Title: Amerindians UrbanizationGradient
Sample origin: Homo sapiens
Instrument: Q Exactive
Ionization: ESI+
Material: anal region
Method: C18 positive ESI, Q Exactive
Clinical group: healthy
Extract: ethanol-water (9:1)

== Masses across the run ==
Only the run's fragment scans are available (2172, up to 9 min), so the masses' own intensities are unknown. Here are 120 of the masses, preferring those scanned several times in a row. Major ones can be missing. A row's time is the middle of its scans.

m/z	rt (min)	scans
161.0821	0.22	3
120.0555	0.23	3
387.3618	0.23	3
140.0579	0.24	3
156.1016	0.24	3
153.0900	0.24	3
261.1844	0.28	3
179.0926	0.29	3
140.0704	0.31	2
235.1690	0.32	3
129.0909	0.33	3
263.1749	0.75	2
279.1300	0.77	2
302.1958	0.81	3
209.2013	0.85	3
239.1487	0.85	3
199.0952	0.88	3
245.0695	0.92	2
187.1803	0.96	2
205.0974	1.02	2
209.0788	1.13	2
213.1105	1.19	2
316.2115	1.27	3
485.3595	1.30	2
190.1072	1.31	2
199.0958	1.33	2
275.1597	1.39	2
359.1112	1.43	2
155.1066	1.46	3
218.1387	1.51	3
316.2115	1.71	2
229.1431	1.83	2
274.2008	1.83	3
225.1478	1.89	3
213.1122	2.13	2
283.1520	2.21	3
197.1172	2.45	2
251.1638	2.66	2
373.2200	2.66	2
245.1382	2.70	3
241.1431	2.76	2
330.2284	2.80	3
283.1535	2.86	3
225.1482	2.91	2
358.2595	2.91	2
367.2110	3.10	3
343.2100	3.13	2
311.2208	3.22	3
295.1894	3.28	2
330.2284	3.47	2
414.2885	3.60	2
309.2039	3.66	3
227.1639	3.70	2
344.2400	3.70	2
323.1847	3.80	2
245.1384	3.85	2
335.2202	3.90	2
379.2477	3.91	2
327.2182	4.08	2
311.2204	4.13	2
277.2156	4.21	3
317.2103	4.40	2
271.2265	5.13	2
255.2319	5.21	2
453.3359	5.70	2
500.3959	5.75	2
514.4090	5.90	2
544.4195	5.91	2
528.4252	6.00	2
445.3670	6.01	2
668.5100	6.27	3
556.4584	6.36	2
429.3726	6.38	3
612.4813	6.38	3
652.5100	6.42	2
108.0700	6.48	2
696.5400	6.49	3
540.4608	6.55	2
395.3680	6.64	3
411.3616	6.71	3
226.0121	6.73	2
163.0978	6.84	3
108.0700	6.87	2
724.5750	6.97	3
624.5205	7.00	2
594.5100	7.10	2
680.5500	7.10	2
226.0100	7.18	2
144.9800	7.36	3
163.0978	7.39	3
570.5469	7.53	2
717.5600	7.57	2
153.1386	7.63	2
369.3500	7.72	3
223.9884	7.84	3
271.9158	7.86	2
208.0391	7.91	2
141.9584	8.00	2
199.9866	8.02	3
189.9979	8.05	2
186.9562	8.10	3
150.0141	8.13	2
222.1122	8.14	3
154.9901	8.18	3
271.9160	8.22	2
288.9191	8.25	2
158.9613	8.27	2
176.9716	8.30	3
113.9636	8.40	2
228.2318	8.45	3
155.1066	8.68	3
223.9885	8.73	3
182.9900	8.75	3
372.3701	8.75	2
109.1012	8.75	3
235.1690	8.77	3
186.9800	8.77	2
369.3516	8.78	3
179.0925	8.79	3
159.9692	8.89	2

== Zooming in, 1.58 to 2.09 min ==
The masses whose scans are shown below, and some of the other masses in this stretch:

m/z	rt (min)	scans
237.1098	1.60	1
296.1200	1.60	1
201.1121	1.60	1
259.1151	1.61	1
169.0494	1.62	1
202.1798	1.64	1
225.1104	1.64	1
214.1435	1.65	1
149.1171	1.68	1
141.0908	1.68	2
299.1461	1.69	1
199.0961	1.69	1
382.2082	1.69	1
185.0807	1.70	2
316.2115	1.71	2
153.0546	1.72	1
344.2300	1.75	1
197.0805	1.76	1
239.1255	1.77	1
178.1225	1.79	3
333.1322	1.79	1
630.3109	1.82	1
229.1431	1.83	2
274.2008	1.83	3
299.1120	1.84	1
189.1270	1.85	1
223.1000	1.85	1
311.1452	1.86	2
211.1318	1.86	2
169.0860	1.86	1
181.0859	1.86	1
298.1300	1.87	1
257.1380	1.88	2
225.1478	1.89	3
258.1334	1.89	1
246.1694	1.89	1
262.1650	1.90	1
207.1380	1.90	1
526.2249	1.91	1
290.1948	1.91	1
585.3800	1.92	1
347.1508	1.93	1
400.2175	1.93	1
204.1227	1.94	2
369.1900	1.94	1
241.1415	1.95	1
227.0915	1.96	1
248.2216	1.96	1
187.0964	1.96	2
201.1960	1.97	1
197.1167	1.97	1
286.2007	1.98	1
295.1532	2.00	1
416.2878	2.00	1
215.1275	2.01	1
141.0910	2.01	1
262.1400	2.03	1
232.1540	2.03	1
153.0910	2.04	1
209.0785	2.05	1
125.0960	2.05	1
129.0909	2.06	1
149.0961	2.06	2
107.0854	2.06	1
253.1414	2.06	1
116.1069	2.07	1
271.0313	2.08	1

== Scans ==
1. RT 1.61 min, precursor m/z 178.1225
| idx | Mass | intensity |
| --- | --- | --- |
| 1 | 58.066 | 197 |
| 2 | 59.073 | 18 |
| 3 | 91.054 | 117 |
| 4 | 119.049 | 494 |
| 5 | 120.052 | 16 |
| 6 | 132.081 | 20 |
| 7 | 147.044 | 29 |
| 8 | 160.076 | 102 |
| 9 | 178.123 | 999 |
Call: Composition C11H16NO+; not identified further.
Chance of each structure for C11H16NO [M]+: (2-formylphenyl)methyl-trimethylazanium, C[N+](C)(C)Cc1ccccc1C=O 16%; trimethyl(phenacyl)azanium, C[N+](C)(C)CC(=O)c1ccccc1 9%; (3-formylphenyl)methyl-trimethylazanium, C[N+](C)(C)Cc1cccc(C=O)c1 6%; other 69%
Peaks: m/z 58.066 C3H8N+; m/z 91.054 C7H7+; m/z 119.049 C8H7O+; m/z 132.081 C9H10N+; m/z 178.123 precursor

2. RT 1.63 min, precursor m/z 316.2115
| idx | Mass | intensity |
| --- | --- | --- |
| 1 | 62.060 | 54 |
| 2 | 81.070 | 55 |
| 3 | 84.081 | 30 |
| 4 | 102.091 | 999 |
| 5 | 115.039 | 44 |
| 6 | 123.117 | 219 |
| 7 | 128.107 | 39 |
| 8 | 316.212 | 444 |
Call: Ion C16H30NO5+, likely [M+H]+ of C16H29NO5; structure open. Class: Fatty Acyls.
Chance of each structure for C16H29NO5 [M+H]+: COC(=O)CCC(=O)OCCN1C(C)(C)CC(O)CC1(C)C 11%; CC1(C)CC(OC(=O)CCCC(=O)O)CC(C)(C)N1CCO (in silico) 3%; COC(=O)CCC(=O)OC1CC(C)(C)N(CCO)C(C)(C)C1 (in silico) 3%; other 83%
Peaks: m/z 62.060 C2H8NO+; m/z 81.070 C6H9+; m/z 102.091 C5H12NO+; m/z 115.039 C5H7O3+; m/z 123.117 C9H15+; m/z 316.212 precursor

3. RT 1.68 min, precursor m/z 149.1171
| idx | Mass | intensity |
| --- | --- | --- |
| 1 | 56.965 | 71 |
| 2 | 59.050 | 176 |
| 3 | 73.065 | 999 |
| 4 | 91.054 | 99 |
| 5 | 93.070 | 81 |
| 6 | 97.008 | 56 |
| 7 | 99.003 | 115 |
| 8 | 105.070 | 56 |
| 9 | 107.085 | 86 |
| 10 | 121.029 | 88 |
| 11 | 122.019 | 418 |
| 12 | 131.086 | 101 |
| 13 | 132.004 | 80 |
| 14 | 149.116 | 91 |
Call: Ion C7H17O3+, likely [M+H]+ of C7H16O3; structure open. Class: Organooxygen compounds.
Peaks: m/z 59.050 C3H7O+; m/z 73.065 C4H9O+; m/z 149.116 precursor

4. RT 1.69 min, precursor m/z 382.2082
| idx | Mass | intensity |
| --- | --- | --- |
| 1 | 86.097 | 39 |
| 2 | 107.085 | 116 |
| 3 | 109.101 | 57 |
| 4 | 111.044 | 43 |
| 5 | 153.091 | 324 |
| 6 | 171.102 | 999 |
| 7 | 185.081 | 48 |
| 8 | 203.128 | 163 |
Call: Ion C16H32NO9+, likely [M+NH4]+ of C16H28O9; structure open.
Peaks: m/z 107.085 C8H11+; m/z 109.101 C8H13+; m/z 111.044 C6H7O2+; m/z 153.091 C9H13O2+; m/z 171.102 C9H15O3+; m/z 185.081 C9H13O4+; m/z 203.128 C10H19O4+

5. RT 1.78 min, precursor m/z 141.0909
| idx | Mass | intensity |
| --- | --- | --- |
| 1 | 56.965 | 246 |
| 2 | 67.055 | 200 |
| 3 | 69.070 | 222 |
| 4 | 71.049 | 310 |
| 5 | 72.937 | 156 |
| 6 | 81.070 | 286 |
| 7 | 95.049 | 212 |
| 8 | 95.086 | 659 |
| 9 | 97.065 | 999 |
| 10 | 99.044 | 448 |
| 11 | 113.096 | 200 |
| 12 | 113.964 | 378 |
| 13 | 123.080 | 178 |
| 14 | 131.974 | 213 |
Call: Composition C8H13O2+; not identified further.
Peaks: m/z 67.055 C5H7+; m/z 69.070 C5H9+; m/z 71.049 C4H7O+; m/z 81.070 C6H9+; m/z 95.049 C6H7O+; m/z 95.086 C7H11+; m/z 97.065 C6H9O+; m/z 99.044 C5H7O2+; m/z 113.096 C7H13O+; m/z 123.080 C8H11O+

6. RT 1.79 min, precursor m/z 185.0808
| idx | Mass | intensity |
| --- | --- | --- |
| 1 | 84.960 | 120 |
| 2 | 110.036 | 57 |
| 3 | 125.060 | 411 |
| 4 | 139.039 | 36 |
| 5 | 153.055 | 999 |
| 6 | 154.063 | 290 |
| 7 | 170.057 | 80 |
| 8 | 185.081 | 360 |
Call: Putatively 3,4,5-Trimethoxyphenol (C9H12O4, [M+H]+): COc1cc(O)cc(OC)c1OC. Belongs to Phenols.
Peaks: m/z 125.060 C7H9O2+; m/z 139.039 C7H7O3+; m/z 153.055 C8H9O3+; m/z 154.063 C8H10O3+•; m/z 185.081 precursor

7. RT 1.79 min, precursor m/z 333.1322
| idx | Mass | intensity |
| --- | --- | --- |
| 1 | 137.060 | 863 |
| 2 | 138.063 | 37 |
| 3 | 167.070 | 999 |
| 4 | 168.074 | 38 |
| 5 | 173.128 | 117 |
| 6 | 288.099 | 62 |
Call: Level 3: related to the [M+H]+ ion of Epiafzelechin Trimethyl Ether, COc1ccc(C2Oc3cc(OC)cc(OC)c3CC2O)cc1, with +O (+15.9949 Da). That gives C18H20O6 ([M+H]+). The link is tentative.
Peaks: m/z 137.060 C8H9O2+; m/z 167.070 C9H11O3+

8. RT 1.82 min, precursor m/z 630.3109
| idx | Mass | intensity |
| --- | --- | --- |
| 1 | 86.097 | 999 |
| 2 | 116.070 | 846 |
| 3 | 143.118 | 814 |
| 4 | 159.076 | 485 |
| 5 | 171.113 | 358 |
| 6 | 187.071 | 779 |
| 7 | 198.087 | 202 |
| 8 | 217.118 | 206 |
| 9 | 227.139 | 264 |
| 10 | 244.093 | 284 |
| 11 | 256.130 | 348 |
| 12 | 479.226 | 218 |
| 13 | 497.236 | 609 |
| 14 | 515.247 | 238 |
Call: Ion C26H44N7O11+, likely [M+H]+ of C26H43N7O11; structure open. Class: Polypeptides.
Peaks: m/z 86.097 C5H12N+; m/z 116.070 C5H10NO2+; m/z 143.118 C7H15N2O+; m/z 159.076 C6H11N2O3+; m/z 171.113 C8H15N2O2+; m/z 187.071 C7H11N2O4+; m/z 198.087 C8H12N3O3+; m/z 217.118 C9H17N2O4+; m/z 227.139 C11H19N2O3+

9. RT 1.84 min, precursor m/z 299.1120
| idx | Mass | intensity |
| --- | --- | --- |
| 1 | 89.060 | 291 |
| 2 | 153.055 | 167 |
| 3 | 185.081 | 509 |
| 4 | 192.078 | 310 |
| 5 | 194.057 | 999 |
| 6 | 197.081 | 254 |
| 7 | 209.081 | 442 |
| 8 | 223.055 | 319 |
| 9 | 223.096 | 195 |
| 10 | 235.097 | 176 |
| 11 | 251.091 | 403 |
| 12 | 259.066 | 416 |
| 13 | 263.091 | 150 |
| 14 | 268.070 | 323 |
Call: Composition C14H19O7+; not identified further.
Peaks: m/z 89.060 C4H9O2+; m/z 153.055 C8H9O3+; m/z 185.081 C9H13O4+; m/z 192.078 C11H12O3+•; m/z 194.057 C10H10O4+•; m/z 197.081 C10H13O4+; m/z 209.081 C11H13O4+; m/z 223.096 C12H15O4+; m/z 235.097 C13H15O4+; m/z 251.091 C13H15O5+; m/z 263.091 C14H15O5+

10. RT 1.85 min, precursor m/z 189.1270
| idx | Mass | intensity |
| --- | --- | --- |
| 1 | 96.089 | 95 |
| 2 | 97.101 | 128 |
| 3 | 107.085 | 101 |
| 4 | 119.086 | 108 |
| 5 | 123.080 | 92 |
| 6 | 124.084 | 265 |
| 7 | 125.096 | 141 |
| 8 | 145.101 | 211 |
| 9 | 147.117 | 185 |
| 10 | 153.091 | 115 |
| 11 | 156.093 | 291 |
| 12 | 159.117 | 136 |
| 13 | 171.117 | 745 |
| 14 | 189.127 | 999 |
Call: Composition C13H17O+; not identified further.
Peaks: m/z 97.101 C7H13+; m/z 107.085 C8H11+; m/z 119.086 C9H11+; m/z 123.080 C8H11O+; m/z 145.101 C11H13+; m/z 147.117 C11H15+; m/z 156.093 C12H12+•; m/z 159.117 C12H15+; m/z 171.117 C13H15+; m/z 189.127 precursor

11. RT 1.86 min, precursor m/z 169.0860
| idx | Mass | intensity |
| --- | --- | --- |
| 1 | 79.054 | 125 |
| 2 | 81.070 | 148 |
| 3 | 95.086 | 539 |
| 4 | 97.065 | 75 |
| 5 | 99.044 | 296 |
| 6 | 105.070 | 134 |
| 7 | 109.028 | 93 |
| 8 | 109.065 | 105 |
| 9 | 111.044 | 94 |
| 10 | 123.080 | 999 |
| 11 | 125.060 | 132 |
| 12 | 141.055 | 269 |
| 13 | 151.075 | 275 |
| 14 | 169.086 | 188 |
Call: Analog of Terrein (CCCC1CC(=O)C(=O)C1=O); mass difference +14.0157, +CH2. So [M+H]+ of C9H12O3. The link is tentative.
Peaks: m/z 79.054 C6H7+; m/z 81.070 C6H9+; m/z 95.086 C7H11+; m/z 97.065 C6H9O+; m/z 99.044 C5H7O2+; m/z 105.070 C8H9+; m/z 109.028 C6H5O2+; m/z 109.065 C7H9O+; m/z 111.044 C6H7O2+; m/z 123.080 C8H11O+; m/z 125.060 C7H9O2+; m/z 151.075 C9H11O2+; m/z 169.086 precursor

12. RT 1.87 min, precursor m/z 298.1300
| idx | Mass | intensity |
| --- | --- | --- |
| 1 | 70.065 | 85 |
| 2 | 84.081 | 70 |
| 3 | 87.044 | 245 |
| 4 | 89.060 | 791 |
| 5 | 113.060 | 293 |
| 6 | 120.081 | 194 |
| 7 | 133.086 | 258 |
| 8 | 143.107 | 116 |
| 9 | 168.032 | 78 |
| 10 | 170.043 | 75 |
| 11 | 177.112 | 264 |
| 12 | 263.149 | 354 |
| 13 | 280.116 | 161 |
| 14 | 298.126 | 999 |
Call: Fragments with one fitting formula: 120.081 C8H10N+, 89.060 C4H9O2+, 87.044 C4H7O2+, 84.081 C5H10N+, 70.065 C4H8N+. Often a marker: 120.081 (phenylalanine immonium), 89.060 (polyethylene glycol unit); isomers are possible.

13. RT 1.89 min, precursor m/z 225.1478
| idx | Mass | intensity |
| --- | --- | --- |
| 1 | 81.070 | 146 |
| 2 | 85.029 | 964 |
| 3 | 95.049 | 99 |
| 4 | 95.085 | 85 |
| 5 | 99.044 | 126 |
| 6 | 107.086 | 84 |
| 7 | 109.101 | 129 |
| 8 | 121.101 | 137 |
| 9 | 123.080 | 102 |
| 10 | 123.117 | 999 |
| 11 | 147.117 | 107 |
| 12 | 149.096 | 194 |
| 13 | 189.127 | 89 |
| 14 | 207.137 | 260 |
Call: Composition C13H21O3+; not identified further.
Peaks: m/z 81.070 C6H9+; m/z 85.029 C4H5O2+; m/z 95.049 C6H7O+; m/z 95.085 C7H11+; m/z 99.044 C5H7O2+; m/z 107.086 C8H11+; m/z 109.101 C8H13+; m/z 123.080 C8H11O+; m/z 123.117 C9H15+; m/z 147.117 C11H15+; m/z 149.096 C10H13O+; m/z 189.127 C13H17O+; m/z 207.137 C13H19O2+

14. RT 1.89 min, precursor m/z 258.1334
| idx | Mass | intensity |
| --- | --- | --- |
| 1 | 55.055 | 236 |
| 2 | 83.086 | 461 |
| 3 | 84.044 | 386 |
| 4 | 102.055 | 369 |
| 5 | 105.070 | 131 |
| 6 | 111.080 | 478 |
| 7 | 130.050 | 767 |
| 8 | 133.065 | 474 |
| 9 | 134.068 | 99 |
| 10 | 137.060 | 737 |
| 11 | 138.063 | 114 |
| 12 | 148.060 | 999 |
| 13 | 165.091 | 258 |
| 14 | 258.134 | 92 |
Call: Composition C12H20NO5+; not identified further. Class: Carboxylic acids and derivatives.
Peaks: m/z 55.055 C4H7+; m/z 83.086 C6H11+; m/z 84.044 C4H6NO+; m/z 102.055 C4H8NO2+; m/z 105.070 C8H9+; m/z 111.080 C7H11O+; m/z 130.050 C5H8NO3+; m/z 133.065 C9H9O+; m/z 137.060 C8H9O2+; m/z 148.060 C5H10NO4+; m/z 165.091 C10H13O2+; m/z 258.134 precursor

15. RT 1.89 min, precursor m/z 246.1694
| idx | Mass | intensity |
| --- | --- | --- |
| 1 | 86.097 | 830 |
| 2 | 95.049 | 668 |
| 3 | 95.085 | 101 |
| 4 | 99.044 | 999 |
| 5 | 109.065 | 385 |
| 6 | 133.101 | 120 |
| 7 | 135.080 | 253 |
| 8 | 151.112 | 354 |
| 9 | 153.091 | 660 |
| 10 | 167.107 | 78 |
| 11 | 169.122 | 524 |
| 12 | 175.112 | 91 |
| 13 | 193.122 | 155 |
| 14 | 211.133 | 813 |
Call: Composition C12H24NO4+; not identified further.
Peaks: m/z 95.049 C6H7O+; m/z 95.085 C7H11+; m/z 99.044 C5H7O2+; m/z 109.065 C7H9O+; m/z 135.080 C9H11O+; m/z 151.112 C10H15O+; m/z 153.091 C9H13O2+; m/z 167.107 C10H15O2+; m/z 169.122 C10H17O2+; m/z 175.112 C12H15O+; m/z 193.122 C12H17O2+; m/z 211.133 C12H19O3+

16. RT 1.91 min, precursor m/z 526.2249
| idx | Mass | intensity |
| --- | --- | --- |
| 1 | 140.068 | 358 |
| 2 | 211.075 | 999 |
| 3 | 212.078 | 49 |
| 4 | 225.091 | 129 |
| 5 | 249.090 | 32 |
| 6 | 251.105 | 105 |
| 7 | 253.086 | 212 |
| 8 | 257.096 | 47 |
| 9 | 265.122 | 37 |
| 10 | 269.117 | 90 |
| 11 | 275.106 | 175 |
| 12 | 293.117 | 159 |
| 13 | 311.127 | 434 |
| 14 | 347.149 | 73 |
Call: Ion C25H36NO11+, likely [M+NH4]+ of C25H32O11; structure open. Class: Diarylheptanoids.
Peaks: m/z 211.075 C14H11O2+; m/z 225.091 C15H13O2+; m/z 253.086 C16H13O3+; m/z 257.096 C19H13O+; m/z 269.117 C17H17O3+; m/z 275.106 C19H15O2+; m/z 347.149 C19H23O6+

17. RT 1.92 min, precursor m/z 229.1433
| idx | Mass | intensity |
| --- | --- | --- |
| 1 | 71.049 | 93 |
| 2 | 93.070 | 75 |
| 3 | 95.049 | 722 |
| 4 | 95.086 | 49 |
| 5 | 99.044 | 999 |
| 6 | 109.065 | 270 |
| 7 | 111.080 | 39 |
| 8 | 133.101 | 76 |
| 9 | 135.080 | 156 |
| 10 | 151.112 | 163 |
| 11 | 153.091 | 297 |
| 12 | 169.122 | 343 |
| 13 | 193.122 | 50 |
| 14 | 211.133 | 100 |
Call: Ion C12H21O4+, likely [M+H]+ of C12H20O4; structure open.
Peaks: m/z 71.049 C4H7O+; m/z 93.070 C7H9+; m/z 95.049 C6H7O+; m/z 95.086 C7H11+; m/z 99.044 C5H7O2+; m/z 109.065 C7H9O+; m/z 135.080 C9H11O+; m/z 151.112 C10H15O+; m/z 153.091 C9H13O2+; m/z 169.122 C10H17O2+; m/z 193.122 C12H17O2+; m/z 211.133 C12H19O3+

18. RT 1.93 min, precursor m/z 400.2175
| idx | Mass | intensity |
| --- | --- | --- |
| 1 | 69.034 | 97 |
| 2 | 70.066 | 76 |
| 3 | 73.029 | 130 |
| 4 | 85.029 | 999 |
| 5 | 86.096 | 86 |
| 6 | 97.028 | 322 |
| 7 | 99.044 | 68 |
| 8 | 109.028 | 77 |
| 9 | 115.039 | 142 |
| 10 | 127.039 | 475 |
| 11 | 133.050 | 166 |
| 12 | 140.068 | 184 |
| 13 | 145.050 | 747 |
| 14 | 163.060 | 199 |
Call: Ion C16H34NO10+, likely [M+NH4]+ of C16H30O10; structure open. Class: Fatty Acyls.
Chance of each structure for C16H30O10 [M+NH4]+: CC(C)CCOC1OC(COC2OCC(O)C(O)C2O)C(O)C(O)C1O 10%; CCCCCOC1OC(COC2OCC(O)C(O)C2O)C(O)C(O)C1O (in silico) 8%; other 82%
Peaks: m/z 69.034 C4H5O+; m/z 73.029 C3H5O2+; m/z 85.029 C4H5O2+; m/z 97.028 C5H5O2+; m/z 99.044 C5H7O2+; m/z 109.028 C6H5O2+; m/z 115.039 C5H7O3+; m/z 127.039 C6H7O3+; m/z 133.050 C5H9O4+; m/z 145.050 C6H9O4+; m/z 163.060 C6H11O5+

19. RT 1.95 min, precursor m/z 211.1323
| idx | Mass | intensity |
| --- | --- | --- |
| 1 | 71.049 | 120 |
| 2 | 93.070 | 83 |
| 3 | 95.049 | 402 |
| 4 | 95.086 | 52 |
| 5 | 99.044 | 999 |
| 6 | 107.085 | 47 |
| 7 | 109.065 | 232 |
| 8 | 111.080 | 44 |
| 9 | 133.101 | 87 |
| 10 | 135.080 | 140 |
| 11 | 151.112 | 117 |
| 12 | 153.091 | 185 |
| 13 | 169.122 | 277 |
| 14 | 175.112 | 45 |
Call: Composition C12H19O3+; not identified further.
Peaks: m/z 71.049 C4H7O+; m/z 93.070 C7H9+; m/z 95.049 C6H7O+; m/z 95.086 C7H11+; m/z 99.044 C5H7O2+; m/z 107.085 C8H11+; m/z 109.065 C7H9O+; m/z 111.080 C7H11O+; m/z 135.080 C9H11O+; m/z 151.112 C10H15O+; m/z 153.091 C9H13O2+; m/z 169.122 C10H17O2+; m/z 175.112 C12H15O+

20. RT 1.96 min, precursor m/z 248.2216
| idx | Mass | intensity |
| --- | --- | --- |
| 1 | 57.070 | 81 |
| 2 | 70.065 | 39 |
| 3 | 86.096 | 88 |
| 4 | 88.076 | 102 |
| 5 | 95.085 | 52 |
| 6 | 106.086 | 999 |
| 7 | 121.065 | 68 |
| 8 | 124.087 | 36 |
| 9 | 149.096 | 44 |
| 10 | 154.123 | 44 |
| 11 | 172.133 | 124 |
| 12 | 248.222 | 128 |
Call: Best ion formula, uncertain: C13H30NO3+.
Peaks: m/z 57.070 C4H9+; m/z 86.096 C5H12N+; m/z 88.076 C4H10NO+; m/z 95.085 C7H11+; m/z 106.086 C4H12NO2+; m/z 248.222 precursor

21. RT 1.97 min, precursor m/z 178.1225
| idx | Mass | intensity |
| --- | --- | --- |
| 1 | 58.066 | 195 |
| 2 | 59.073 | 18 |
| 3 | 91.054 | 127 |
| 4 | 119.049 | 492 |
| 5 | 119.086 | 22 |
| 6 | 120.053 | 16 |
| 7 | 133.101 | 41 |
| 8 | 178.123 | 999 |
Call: Composition C11H16NO+; not identified further.
Chance of each structure for C11H16NO [M]+: (2-formylphenyl)methyl-trimethylazanium, C[N+](C)(C)Cc1ccccc1C=O 16%; trimethyl(phenacyl)azanium, C[N+](C)(C)CC(=O)c1ccccc1 9%; (3-formylphenyl)methyl-trimethylazanium, C[N+](C)(C)Cc1cccc(C=O)c1 6%; other 69%
Peaks: m/z 58.066 C3H8N+; m/z 91.054 C7H7+; m/z 119.049 C8H7O+; m/z 119.086 C9H11+; m/z 178.123 precursor

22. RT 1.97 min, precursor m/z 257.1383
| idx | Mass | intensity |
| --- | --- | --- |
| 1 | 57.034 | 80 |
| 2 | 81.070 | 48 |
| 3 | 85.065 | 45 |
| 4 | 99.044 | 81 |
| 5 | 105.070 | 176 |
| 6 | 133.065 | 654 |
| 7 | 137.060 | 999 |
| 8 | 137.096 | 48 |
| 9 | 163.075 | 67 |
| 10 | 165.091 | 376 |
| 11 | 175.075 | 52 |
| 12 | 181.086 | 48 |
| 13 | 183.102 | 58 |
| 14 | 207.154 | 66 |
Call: Composition C13H21O5+; not identified further.
Peaks: m/z 57.034 C3H5O+; m/z 81.070 C6H9+; m/z 85.065 C5H9O+; m/z 99.044 C5H7O2+; m/z 105.070 C8H9+; m/z 133.065 C9H9O+; m/z 137.060 C8H9O2+; m/z 137.096 C9H13O+; m/z 163.075 C10H11O2+; m/z 165.091 C10H13O2+; m/z 175.075 C11H11O2+; m/z 181.086 C10H13O3+; m/z 183.102 C10H15O3+

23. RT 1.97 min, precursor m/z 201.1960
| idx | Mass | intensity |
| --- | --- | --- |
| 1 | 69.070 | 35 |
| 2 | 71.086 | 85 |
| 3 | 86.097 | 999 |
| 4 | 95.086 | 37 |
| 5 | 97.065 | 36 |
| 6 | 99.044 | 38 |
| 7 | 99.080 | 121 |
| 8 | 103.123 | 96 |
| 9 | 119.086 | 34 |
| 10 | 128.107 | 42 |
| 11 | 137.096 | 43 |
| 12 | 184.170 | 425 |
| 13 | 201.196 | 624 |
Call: C11H24N2O, [M+H]+, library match (level 2). SMILES CCCCCC(=O)NCCCCCN.
Peaks: m/z 69.070 C5H9+; m/z 71.086 C5H11+ from *CCCCC; m/z 86.097 C5H12N+ from *CCCCCN; m/z 99.080 C6H11O+ from *C(=O)CCCCC; m/z 103.123 C5H15N2+ from *NCCCCCN; m/z 128.107 C7H14NO+ from *CNC(=O)CCCCC; m/z 184.170 C11H22NO+; m/z 201.196 precursor

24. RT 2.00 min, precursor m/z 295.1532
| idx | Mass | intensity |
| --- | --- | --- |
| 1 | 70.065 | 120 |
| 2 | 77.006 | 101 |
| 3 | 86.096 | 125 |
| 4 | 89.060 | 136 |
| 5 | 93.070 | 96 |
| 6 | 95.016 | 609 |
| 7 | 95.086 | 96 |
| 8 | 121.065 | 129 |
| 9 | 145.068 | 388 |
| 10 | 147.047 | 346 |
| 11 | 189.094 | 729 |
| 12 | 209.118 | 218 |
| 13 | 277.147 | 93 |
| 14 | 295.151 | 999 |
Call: Fragments with one fitting formula: 121.065 C8H9O+, 95.086 C7H11+, 93.070 C7H9+, 89.060 C4H9O2+, 86.096 C5H12N+, 70.065 C4H8N+. Often a marker: 89.060 (polyethylene glycol unit), 86.096 (leucine or isoleucine immonium), 70.065 (proline immonium); isomers are possible.

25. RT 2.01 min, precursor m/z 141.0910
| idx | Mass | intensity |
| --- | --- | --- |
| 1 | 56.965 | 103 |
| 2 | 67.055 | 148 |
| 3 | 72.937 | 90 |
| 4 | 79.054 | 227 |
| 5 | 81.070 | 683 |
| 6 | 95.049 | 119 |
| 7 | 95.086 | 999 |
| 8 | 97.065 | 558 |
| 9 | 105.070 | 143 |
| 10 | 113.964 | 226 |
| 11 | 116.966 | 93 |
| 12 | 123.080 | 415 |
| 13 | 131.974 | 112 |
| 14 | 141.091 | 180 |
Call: Composition C8H13O2+; not identified further.
Peaks: m/z 67.055 C5H7+; m/z 79.054 C6H7+; m/z 81.070 C6H9+; m/z 95.049 C6H7O+; m/z 95.086 C7H11+; m/z 97.065 C6H9O+; m/z 105.070 C8H9+; m/z 123.080 C8H11O+; m/z 141.091 precursor

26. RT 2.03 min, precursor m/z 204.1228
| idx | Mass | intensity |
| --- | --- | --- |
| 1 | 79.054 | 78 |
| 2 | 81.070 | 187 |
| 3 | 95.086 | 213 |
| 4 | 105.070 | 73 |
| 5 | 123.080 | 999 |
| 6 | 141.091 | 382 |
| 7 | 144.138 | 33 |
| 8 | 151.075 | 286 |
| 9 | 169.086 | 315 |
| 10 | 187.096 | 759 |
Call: Composition C9H18NO4+; not identified further.
Peaks: m/z 79.054 C6H7+; m/z 81.070 C6H9+; m/z 95.086 C7H11+; m/z 105.070 C8H9+; m/z 123.080 C8H11O+; m/z 141.091 C8H13O2+; m/z 151.075 C9H11O2+; m/z 169.086 C9H13O3+; m/z 187.096 C9H15O4+

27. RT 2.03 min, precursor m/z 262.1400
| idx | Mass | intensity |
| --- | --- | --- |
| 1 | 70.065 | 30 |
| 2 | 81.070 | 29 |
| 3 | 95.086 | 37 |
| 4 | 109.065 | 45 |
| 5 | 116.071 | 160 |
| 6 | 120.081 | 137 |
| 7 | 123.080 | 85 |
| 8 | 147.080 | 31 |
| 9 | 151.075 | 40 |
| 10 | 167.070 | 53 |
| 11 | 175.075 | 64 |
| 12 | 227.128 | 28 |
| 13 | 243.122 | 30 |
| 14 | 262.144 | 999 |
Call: Fragments with one fitting formula: 120.081 C8H10N+, 116.071 C5H10NO2+, 95.086 C7H11+, 81.070 C6H9+, 70.065 C4H8N+. Often a marker: 120.081 (phenylalanine immonium), 70.065 (proline immonium); isomers are possible. Tentative formulas, best first: C10H20N3O5+, score 0.09.

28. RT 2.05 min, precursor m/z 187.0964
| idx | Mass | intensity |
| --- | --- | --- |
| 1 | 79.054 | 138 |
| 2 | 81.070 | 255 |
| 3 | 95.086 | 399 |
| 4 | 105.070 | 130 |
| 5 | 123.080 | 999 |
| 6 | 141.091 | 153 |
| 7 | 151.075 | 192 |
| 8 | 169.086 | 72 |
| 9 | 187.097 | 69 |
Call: Composition C9H15O4+; not identified further.
Peaks: m/z 79.054 C6H7+; m/z 81.070 C6H9+; m/z 95.086 C7H11+; m/z 105.070 C8H9+; m/z 123.080 C8H11O+; m/z 141.091 C8H13O2+; m/z 151.075 C9H11O2+; m/z 169.086 C9H13O3+; m/z 187.097 precursor

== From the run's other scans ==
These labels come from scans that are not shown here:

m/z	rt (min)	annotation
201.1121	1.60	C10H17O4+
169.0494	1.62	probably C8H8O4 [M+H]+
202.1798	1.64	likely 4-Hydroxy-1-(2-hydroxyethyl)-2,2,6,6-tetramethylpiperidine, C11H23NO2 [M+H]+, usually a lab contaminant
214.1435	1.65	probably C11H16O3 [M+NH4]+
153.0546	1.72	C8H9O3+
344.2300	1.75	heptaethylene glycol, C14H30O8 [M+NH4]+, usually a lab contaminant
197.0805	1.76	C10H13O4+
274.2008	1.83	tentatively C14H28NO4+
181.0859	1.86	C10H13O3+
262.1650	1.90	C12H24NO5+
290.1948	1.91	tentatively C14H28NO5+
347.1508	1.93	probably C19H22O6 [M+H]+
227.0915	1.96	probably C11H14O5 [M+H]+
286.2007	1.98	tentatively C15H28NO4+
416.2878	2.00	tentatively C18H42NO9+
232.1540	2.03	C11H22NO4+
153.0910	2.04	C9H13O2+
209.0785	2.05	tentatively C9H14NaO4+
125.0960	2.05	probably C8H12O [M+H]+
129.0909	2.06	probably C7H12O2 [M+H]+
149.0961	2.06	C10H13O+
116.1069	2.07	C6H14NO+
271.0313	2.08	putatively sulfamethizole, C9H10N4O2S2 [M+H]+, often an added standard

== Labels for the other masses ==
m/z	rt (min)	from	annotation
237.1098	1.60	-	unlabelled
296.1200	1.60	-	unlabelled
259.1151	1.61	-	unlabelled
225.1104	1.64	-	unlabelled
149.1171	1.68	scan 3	probably C7H16O3 [M+H]+
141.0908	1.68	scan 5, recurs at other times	C8H13O2+ (perhaps background, or a peak's tail)
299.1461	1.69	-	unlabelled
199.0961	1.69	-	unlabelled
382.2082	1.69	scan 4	probably C16H28O9 [M+NH4]+
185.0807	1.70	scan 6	putatively 3,4,5-Trimethoxyphenol, C9H12O4 [M+H]+
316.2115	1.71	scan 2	probably C16H29NO5 [M+H]+
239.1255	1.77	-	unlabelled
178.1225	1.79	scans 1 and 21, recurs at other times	C11H16NO+ (perhaps background, or a peak's tail)
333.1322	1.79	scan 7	probably C18H20O6 [M+H]+
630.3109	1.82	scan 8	probably C26H43N7O11 [M+H]+
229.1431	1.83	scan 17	probably C12H20O4 [M+H]+
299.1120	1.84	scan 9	C14H19O7+
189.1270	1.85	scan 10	C13H17O+
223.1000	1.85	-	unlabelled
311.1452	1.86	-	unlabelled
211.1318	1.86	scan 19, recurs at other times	C12H19O3+ (perhaps background, or a peak's tail)
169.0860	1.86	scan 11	probably C9H12O3 [M+H]+
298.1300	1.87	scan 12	unlabelled
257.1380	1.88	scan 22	C13H21O5+
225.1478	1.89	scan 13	C13H21O3+
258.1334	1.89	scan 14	C12H20NO5+
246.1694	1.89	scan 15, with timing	probably [M+NH4]+ of the molecule that gives 229.1431 (C12H20O4)
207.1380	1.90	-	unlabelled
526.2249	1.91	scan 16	probably C25H32O11 [M+NH4]+
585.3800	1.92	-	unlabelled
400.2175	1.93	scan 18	probably C16H30O10 [M+NH4]+
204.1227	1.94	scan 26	C9H18NO4+
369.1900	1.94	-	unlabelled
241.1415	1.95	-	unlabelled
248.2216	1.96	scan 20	tentatively C13H30NO3+
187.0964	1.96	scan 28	C9H15O4+
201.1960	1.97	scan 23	putatively CCCCCC(=O)NCCCCCN, C11H24N2O [M+H]+
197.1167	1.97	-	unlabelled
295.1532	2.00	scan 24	unlabelled
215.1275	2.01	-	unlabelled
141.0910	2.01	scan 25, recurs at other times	C8H13O2+ (perhaps background, or a peak's tail)
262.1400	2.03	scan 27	unlabelled
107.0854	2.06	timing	probably [M+H-H2O]+ of the molecule that gives 125.0960 (C8H12O)
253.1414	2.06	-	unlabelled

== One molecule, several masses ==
- At 1.83 min, 2 masses probably come from one molecule, C12H20O4: 229.1431 [M+H]+ and 246.1694 [M+NH4]+.
- At 2.05 min, 2 masses probably come from one molecule, C8H12O: 125.0960 [M+H]+ and 107.0854 [M+H-H2O]+.